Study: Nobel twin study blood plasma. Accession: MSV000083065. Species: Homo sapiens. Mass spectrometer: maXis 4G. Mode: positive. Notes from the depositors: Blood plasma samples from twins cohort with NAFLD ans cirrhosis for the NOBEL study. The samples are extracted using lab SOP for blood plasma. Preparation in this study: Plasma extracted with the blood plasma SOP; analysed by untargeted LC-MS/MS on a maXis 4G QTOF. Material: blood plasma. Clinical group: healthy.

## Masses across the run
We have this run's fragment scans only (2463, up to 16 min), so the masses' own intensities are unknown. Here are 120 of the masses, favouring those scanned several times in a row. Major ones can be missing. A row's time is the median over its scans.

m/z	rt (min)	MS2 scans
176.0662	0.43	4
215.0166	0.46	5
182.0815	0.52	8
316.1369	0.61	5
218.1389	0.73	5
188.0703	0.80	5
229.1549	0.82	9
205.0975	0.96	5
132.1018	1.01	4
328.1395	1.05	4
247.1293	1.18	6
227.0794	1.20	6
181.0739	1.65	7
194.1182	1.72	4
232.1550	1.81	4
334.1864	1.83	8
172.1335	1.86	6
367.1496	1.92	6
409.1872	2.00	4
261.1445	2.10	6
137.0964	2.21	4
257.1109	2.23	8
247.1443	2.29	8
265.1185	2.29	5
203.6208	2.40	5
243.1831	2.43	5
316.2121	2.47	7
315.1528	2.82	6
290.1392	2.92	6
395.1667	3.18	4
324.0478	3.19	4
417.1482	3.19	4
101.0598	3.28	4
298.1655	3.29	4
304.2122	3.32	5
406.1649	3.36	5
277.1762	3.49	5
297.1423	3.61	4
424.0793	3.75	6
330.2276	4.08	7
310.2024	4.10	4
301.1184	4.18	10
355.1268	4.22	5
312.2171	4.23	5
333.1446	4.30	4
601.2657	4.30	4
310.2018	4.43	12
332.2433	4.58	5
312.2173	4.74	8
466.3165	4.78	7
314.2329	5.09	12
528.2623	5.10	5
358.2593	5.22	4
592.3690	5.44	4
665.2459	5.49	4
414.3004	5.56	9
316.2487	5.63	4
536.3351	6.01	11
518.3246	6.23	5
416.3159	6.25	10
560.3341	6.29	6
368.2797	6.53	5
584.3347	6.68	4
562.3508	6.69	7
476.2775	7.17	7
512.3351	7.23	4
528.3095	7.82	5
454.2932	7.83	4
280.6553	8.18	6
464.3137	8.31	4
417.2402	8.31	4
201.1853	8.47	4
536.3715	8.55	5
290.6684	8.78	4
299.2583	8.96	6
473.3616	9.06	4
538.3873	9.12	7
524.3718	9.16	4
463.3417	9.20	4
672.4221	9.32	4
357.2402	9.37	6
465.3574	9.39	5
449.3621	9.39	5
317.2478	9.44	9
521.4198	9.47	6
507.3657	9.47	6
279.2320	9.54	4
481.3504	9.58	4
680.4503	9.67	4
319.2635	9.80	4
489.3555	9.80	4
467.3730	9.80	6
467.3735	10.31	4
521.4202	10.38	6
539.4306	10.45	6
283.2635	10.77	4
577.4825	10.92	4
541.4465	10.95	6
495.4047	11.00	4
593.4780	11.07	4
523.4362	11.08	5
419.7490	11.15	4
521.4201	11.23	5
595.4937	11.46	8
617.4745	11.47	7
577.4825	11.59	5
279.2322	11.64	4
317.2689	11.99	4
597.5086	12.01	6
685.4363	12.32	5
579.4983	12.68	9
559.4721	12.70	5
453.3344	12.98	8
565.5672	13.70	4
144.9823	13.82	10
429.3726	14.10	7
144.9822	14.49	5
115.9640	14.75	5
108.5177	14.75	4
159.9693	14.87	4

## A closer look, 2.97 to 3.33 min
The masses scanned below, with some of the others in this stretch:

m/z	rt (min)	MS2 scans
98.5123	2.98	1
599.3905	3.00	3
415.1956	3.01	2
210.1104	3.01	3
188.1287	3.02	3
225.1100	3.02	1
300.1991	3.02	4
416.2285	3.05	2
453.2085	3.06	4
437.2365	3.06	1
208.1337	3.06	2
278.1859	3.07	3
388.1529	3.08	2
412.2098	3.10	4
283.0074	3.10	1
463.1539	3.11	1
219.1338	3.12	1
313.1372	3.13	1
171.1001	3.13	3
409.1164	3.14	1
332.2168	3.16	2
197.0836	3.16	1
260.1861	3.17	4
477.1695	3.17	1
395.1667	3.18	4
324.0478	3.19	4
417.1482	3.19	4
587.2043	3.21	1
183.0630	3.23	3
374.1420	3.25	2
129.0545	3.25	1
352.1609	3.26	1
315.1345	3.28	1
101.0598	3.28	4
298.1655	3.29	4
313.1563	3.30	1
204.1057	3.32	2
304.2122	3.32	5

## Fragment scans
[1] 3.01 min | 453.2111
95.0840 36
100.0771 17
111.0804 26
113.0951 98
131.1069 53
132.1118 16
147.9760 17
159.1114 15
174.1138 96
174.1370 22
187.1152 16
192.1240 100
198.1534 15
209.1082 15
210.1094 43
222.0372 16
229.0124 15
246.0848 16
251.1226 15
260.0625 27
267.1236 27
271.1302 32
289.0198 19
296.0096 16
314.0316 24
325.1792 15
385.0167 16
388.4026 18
Low-mass fragments fit 131.1069 C7H15O2+, 111.0804 C7H11O+.

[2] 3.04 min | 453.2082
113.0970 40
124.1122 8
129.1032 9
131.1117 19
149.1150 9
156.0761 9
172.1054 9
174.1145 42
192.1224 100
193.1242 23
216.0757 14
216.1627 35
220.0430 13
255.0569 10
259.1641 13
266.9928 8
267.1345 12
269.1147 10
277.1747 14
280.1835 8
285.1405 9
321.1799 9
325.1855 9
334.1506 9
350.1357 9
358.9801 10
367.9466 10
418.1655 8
Ion formula probably C18H33N2O11+.
Annotated peaks: 334.1506: C14H24NO8+; 325.1855: C14H29O8+; 216.1627: C14H20N2+•; 192.1224: C8H18NO4+; 174.1145: C11H14N2+•; 129.1032: C6H13N2O+; 124.1122: C8H14N+; 113.0970: C7H13O+
Chance of each structure for C18H32N2O11 [M+H]+: CC(C)NC(=O)OCC(C)(COC(N)=O)CC(C)OC1OC(C(=O)O)C(O)C(O)C1O (in silico): 0.11; other: 0.89

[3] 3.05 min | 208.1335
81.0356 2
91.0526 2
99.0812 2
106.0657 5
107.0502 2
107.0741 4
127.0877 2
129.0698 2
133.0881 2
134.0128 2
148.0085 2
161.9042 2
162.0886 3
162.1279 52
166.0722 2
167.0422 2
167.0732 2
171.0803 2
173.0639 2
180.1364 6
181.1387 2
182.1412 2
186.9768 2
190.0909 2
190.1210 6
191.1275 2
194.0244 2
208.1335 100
Composition C12H18NO2+; not identified further.
Annotated peaks: 208.1335: C12H18NO2+ precursor; 162.1279: C11H16N+ loss of CH2O2; 106.0657: C7H8N+

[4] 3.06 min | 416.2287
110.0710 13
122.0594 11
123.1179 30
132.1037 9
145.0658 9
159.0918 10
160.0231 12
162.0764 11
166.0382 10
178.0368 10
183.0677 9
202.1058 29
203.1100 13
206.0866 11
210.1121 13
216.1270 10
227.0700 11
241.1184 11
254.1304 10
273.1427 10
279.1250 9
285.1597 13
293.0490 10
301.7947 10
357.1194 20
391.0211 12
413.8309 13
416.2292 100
Low-mass fragments fit 162.0764 C6H12NO4+, 159.0918 C10H11N2+, 110.0710 C5H8N3+. Commonly read as 159.0918 (tryptophan immonium), 110.0710 (histidine immonium), though other structures fit.

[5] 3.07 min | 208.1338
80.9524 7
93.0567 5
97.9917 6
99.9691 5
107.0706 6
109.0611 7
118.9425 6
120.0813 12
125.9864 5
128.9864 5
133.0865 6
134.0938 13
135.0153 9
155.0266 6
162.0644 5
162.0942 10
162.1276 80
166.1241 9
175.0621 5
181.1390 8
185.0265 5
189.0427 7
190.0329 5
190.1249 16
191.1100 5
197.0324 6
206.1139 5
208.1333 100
Ion formula probably C12H18NO2+.
Annotated peaks: 208.1333: C12H18NO2+ precursor; 162.1276: C11H16N+ loss of CH2O2; 120.0813: C8H10N+ loss of C4H8O2

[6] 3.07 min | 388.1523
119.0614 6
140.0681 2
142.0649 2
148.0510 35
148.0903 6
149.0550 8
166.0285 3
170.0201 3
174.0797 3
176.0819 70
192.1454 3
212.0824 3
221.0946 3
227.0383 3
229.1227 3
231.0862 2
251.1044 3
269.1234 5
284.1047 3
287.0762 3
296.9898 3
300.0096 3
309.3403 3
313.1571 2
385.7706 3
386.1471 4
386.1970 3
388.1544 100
Ion C19H23ClN5O2+, likely [M+H]+ of C19H22ClN5O2; structure open. This scan alone may not settle the call.
Annotated peaks: 388.1544: C19H23ClN5O2+ precursor; 176.0819: C9H10N3O+; 174.0797: C7H13ClN3+; 148.0510: C7H6N3O+
Chance of each structure for C19H22ClN5O2 [M+H]+: 4'-hydroxytrazodone, O=c1n(CCCN2CCN(c3ccc(O)c(Cl)c3)CC2)nc2ccccn12: 0.09; O=c1n(CCC[N+]2([O-])CCN(c3cccc(Cl)c3)CC2)nc2ccccn12: 0.08; O=c1n(CCCN2CCN(c3ccc(Cl)cc3O)CC2)nc2ccccn12 (in silico): 0.03; O=c1n(CCCN2CCN(c3ccc(Cl)c(O)c3)CC2)nc2ccccn12 (in silico): 0.03; other: 0.77

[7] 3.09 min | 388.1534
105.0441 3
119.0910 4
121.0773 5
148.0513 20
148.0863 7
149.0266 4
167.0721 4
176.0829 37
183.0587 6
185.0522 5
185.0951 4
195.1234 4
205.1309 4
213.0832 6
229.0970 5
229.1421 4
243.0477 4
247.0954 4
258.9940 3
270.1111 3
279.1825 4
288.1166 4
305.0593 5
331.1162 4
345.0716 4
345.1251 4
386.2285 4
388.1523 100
Ion C19H23ClN5O2+, likely [M+H]+ of C19H22ClN5O2; structure open.
Annotated peaks: 388.1523: C19H23ClN5O2+ precursor; 345.1251: C18H20ClN3O2+•; 270.1111: C11H17ClN5O+; 247.0954: C9H16ClN4O2+; 229.0970: C13H13N2O2+; 195.1234: C9H15N4O+; 176.0829: C9H10N3O+; 148.0863: C8H10N3+; 148.0513: C7H6N3O+; 121.0773: C6H14Cl+; 105.0441: C6H5N2+
Chance of each structure for C19H22ClN5O2 [M+H]+: 4'-hydroxytrazodone, O=c1n(CCCN2CCN(c3ccc(O)c(Cl)c3)CC2)nc2ccccn12: 0.11; O=c1n(CCC[N+]2([O-])CCN(c3cccc(Cl)c3)CC2)nc2ccccn12: 0.09; O=c1n(CCCN2CCN(c3ccc(Cl)cc3O)CC2)nc2ccccn12 (in silico): 0.04; O=c1n(CCCN2CCN(c3ccc(Cl)c(O)c3)CC2)nc2ccccn12 (in silico): 0.03; O=c1n(CCCN2CCN(c3cc(O)cc(Cl)c3)CC2)nc2ccccn12 (in silico): 0.03; other: 0.70

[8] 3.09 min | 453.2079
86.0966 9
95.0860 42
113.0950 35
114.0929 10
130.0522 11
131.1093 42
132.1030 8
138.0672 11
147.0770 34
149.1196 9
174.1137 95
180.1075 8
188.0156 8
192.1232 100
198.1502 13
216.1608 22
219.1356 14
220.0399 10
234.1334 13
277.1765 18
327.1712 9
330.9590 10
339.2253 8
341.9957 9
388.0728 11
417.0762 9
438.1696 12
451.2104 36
Ion formula probably C18H33N2O11+.

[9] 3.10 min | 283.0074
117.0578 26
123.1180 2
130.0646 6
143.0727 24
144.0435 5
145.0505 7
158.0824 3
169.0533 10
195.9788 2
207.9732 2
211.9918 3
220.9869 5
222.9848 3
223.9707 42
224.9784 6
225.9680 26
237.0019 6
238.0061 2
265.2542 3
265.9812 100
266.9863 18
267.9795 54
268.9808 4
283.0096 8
Ion C11H12BrN2O2+, likely [M+H]+ of C11H11BrN2O2; structure open. Class: Indoles and derivatives.
Annotated peaks: 283.0096: C11H12BrN2O2+ precursor; 265.9812: C11H9BrNO2+ loss of NH3; 237.0019: C10H10BrN2+ loss of CH2O2; 223.9707: C9H7BrNO+ loss of C2H5NO; 169.0533: C11H7NO+•; 143.0727: C10H9N+•; 130.0646: C9H8N+; 117.0578: C8H7N+•
Chance of each structure for C11H11BrN2O2 [M+H]+: 2-amino-3-(6-bromo-1H-indol-3-yl)propanoic acid, NC(Cc1c[nH]c2cc(Br)ccc12)C(=O)O: 0.28; 5-Bromo-tryptophan, NC(Cc1c[nH]c2ccc(Br)cc12)C(=O)O: 0.23; other: 0.49

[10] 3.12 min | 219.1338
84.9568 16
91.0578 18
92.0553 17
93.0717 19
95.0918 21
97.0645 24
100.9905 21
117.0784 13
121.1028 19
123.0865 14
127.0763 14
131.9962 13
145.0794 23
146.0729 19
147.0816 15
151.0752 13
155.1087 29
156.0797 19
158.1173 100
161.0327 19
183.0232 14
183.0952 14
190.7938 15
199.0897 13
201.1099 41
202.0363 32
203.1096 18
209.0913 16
Ion C9H19N2O4+, likely [M+H]+ of C9H18N2O4; structure open. Much of the strong signal is not assigned to this ion.

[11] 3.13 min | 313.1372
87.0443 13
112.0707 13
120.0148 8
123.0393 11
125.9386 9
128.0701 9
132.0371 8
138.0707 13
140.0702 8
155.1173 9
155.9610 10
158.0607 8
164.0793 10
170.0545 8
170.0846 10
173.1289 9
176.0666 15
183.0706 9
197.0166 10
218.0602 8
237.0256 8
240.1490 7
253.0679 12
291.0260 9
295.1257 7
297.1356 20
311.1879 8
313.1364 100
Low-mass fragments fit 173.1289 C8H17N2O2+, 87.0443 C4H7O2+.

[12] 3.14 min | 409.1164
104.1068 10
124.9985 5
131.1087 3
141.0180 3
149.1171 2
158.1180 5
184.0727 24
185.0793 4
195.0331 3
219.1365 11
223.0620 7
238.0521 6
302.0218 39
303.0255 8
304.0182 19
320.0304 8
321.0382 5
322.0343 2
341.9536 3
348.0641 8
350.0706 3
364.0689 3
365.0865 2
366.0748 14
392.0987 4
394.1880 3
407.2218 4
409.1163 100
Low-mass fragments fit 158.1180 C8H16NO2+, 149.1171 C7H17O3+, 104.1068 C5H14NO+. Commonly read as 104.1068 (choline), though other structures fit.

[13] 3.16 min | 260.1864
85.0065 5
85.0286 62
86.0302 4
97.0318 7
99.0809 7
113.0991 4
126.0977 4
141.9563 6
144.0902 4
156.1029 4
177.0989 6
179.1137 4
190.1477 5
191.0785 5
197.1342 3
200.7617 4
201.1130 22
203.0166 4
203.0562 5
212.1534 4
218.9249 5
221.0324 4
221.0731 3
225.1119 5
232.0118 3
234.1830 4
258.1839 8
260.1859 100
Composition C13H26NO4+; not identified further.
Annotated peaks: 201.1130: C10H17O4+ loss of C3H9N; 156.1029: C8H14NO2+; 99.0809: C6H11O+; 85.0286: C4H5O2+

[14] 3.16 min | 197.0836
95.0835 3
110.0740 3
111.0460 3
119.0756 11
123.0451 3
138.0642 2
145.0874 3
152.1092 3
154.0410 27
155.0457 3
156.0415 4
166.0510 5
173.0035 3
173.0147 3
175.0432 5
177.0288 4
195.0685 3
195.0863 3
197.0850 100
[M+H]+ of C10H13ClN2, probably 1-(3-Chlorophenyl)piperazine, Clc1cccc(N2CCNCC2)c1.

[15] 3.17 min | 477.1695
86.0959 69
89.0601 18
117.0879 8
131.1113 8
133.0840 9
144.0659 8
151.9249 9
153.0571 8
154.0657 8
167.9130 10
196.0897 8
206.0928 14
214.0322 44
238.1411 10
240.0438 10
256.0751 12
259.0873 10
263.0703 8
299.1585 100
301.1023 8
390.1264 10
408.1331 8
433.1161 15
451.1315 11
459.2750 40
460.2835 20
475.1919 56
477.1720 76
Low-mass fragments fit 154.0657 C11H8N+, 144.0659 C6H10NO3+, 89.0601 C4H9O2+. Commonly read as 89.0601 (polyethylene glycol unit), though other structures fit.

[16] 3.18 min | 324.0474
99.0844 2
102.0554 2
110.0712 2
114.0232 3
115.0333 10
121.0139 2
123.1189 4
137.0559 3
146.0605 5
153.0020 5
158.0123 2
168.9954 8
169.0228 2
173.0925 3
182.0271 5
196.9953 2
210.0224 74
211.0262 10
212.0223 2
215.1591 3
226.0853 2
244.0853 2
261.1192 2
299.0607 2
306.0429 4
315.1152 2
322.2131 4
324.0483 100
Ion C13H14N3O3S2+, likely [M+H]+ of C13H13N3O3S2; structure open.
Annotated peaks: 324.0483: C13H14N3O3S2+ precursor; 210.0224: C9H8NO3S+; 182.0271: C8H8NO2S+; 168.9954: C7H5O3S+; 146.0605: C9H8NO+; 115.0333: C4H7N2S+

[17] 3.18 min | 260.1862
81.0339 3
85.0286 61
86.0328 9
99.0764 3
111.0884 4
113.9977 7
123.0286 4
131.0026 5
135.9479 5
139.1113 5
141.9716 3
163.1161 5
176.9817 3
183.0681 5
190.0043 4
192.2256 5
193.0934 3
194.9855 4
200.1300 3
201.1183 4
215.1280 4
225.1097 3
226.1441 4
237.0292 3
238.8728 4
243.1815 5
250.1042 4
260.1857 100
Composition C13H26NO4+; not identified further.
Annotated peaks: 260.1857: C13H26NO4+ precursor; 226.1441: C12H20NO3+; 215.1280: C11H19O4+ loss of C2H7N; 139.1113: C9H15O+; 85.0286: C4H5O2+; 81.0339: C5H5O+

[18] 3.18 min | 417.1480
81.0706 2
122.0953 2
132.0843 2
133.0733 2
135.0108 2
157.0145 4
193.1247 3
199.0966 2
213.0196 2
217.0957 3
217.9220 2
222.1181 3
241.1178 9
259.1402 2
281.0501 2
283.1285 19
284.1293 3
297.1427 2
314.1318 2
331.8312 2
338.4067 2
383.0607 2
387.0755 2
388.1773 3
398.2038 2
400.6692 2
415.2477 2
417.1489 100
[M+Na]+ of C15H26N2O10; best candidate, uncertain: CCCC(C)(COC(N)=O)COC(=O)NC1OC(C(=O)O)C(O)C(O)C1O. Another ion of the same compound would help confirm this.
Annotated peaks: 417.1489: C15H26N2NaO10+ precursor; 297.1427: C12H22N2NaO5+; 283.1285: C13H19N2O5+; 281.0501: C9H13O10+; 241.1178: C11H17N2O4+; 217.0957: C10H14N2NaO2+; 199.0966: C10H15O4+; 133.0733: C6H10N2Na+; 81.0706: C6H9+

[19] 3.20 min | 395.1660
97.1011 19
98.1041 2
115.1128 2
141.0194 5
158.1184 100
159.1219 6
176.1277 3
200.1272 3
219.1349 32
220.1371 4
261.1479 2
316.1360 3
Appears at about the same time as scan 18, and together they fit one molecule, C15H26N2O10, as [M+Na]+ there and [M+H]+ here. [M+H]+ of C15H26N2O10; best candidate, uncertain: CCCC(C)(COC(N)=O)COC(=O)NC1OC(C(=O)O)C(O)C(O)C1O. Class: Carboxylic acids and derivatives.
Annotated peaks: 219.1349: C9H19N2O4+; 158.1184: C8H16NO2+; 141.0194: C6H5O4+; 97.1011: C7H13+
Chance of each structure for C15H26N2O10 [M+H]+: CCCC(C)(COC(N)=O)COC(=O)NC1OC(C(=O)O)C(O)C(O)C1O: 0.65; other: 0.35

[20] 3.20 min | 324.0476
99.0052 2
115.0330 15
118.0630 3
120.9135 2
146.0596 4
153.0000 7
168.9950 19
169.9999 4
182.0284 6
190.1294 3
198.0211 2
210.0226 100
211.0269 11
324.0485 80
Ion C13H14N3O3S2+, likely [M+H]+ of C13H13N3O3S2; structure open.
Annotated peaks: 324.0485: C13H14N3O3S2+ precursor; 210.0226: C9H8NO3S+; 168.9950: C7H5O3S+; 153.0000: C7H5O2S+; 146.0596: C9H8NO+; 115.0330: C4H7N2S+

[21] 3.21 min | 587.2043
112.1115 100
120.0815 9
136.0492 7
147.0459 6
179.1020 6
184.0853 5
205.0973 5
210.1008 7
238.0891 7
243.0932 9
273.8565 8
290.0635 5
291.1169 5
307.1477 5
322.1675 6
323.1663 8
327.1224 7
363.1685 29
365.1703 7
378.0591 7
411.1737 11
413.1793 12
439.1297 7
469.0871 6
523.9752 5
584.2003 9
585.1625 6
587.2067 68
Precursor loses C6H8O6 to 411.1737. Low-mass fragments fit 120.0815 C8H10N+.

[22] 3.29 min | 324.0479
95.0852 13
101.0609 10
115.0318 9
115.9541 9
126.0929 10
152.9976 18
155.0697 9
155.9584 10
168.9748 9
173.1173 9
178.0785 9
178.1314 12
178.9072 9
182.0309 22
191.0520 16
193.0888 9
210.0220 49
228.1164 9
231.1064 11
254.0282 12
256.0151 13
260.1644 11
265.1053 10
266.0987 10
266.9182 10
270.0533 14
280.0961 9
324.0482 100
Ion formula probably C13H14N3O3S2+. This scan alone may not settle the call.

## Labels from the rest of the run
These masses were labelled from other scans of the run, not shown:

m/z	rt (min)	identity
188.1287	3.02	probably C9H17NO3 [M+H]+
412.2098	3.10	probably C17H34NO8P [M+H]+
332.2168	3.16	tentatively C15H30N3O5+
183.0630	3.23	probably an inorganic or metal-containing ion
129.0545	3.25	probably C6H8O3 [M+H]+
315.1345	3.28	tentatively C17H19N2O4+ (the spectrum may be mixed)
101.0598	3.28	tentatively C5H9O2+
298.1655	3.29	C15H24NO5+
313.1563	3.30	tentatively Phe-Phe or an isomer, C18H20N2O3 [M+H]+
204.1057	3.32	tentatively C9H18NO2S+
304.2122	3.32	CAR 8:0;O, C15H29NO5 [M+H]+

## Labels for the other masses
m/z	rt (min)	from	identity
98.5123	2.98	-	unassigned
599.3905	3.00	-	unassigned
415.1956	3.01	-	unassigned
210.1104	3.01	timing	probably [M+Na]+ of the molecule that gives 188.1287 (C9H17NO3)
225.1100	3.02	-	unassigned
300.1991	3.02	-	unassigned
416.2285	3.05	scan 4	unassigned
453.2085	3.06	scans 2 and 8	tentatively C18H33N2O11+
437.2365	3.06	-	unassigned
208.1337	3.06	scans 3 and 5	C12H18NO2+
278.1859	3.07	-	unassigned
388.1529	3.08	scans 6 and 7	probably C19H22ClN5O2 [M+H]+
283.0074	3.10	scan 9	probably C11H11BrN2O2 [M+H]+
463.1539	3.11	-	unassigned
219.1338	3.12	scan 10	probably C9H18N2O4 [M+H]+ (the spectrum may be mixed)
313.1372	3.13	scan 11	unassigned
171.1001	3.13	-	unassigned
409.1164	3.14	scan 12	unassigned
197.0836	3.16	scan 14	likely 1-(3-Chlorophenyl)piperazine, C10H13ClN2 [M+H]+
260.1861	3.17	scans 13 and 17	C13H26NO4+
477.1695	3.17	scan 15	unassigned
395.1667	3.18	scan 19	tentatively CCCC(C)(COC(N)=O)COC(=O)NC1OC(C(=O)O)C(O)C(O)C1O, C15H26N2O10 [M+H]+
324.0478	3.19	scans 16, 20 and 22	probably C13H13N3O3S2 [M+H]+
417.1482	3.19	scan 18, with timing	probably [M+Na]+ of the molecule that gives 395.1667 (C15H26N2O10)
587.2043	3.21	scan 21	unassigned
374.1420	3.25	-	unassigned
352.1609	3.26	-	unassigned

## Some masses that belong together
- At 3.02 min, 2 masses probably come from one molecule, C9H17NO3: 188.1287 [M+H]+ and 210.1104 [M+Na]+.
- At 3.18 min, 2 masses probably come from one molecule, tentatively CCCC(C)(COC(N)=O)COC(=O)NC1OC(C(=O)O)C(O)C(O)C1O (C15H26N2O10): 395.1667 [M+H]+ and 417.1482 [M+Na]+.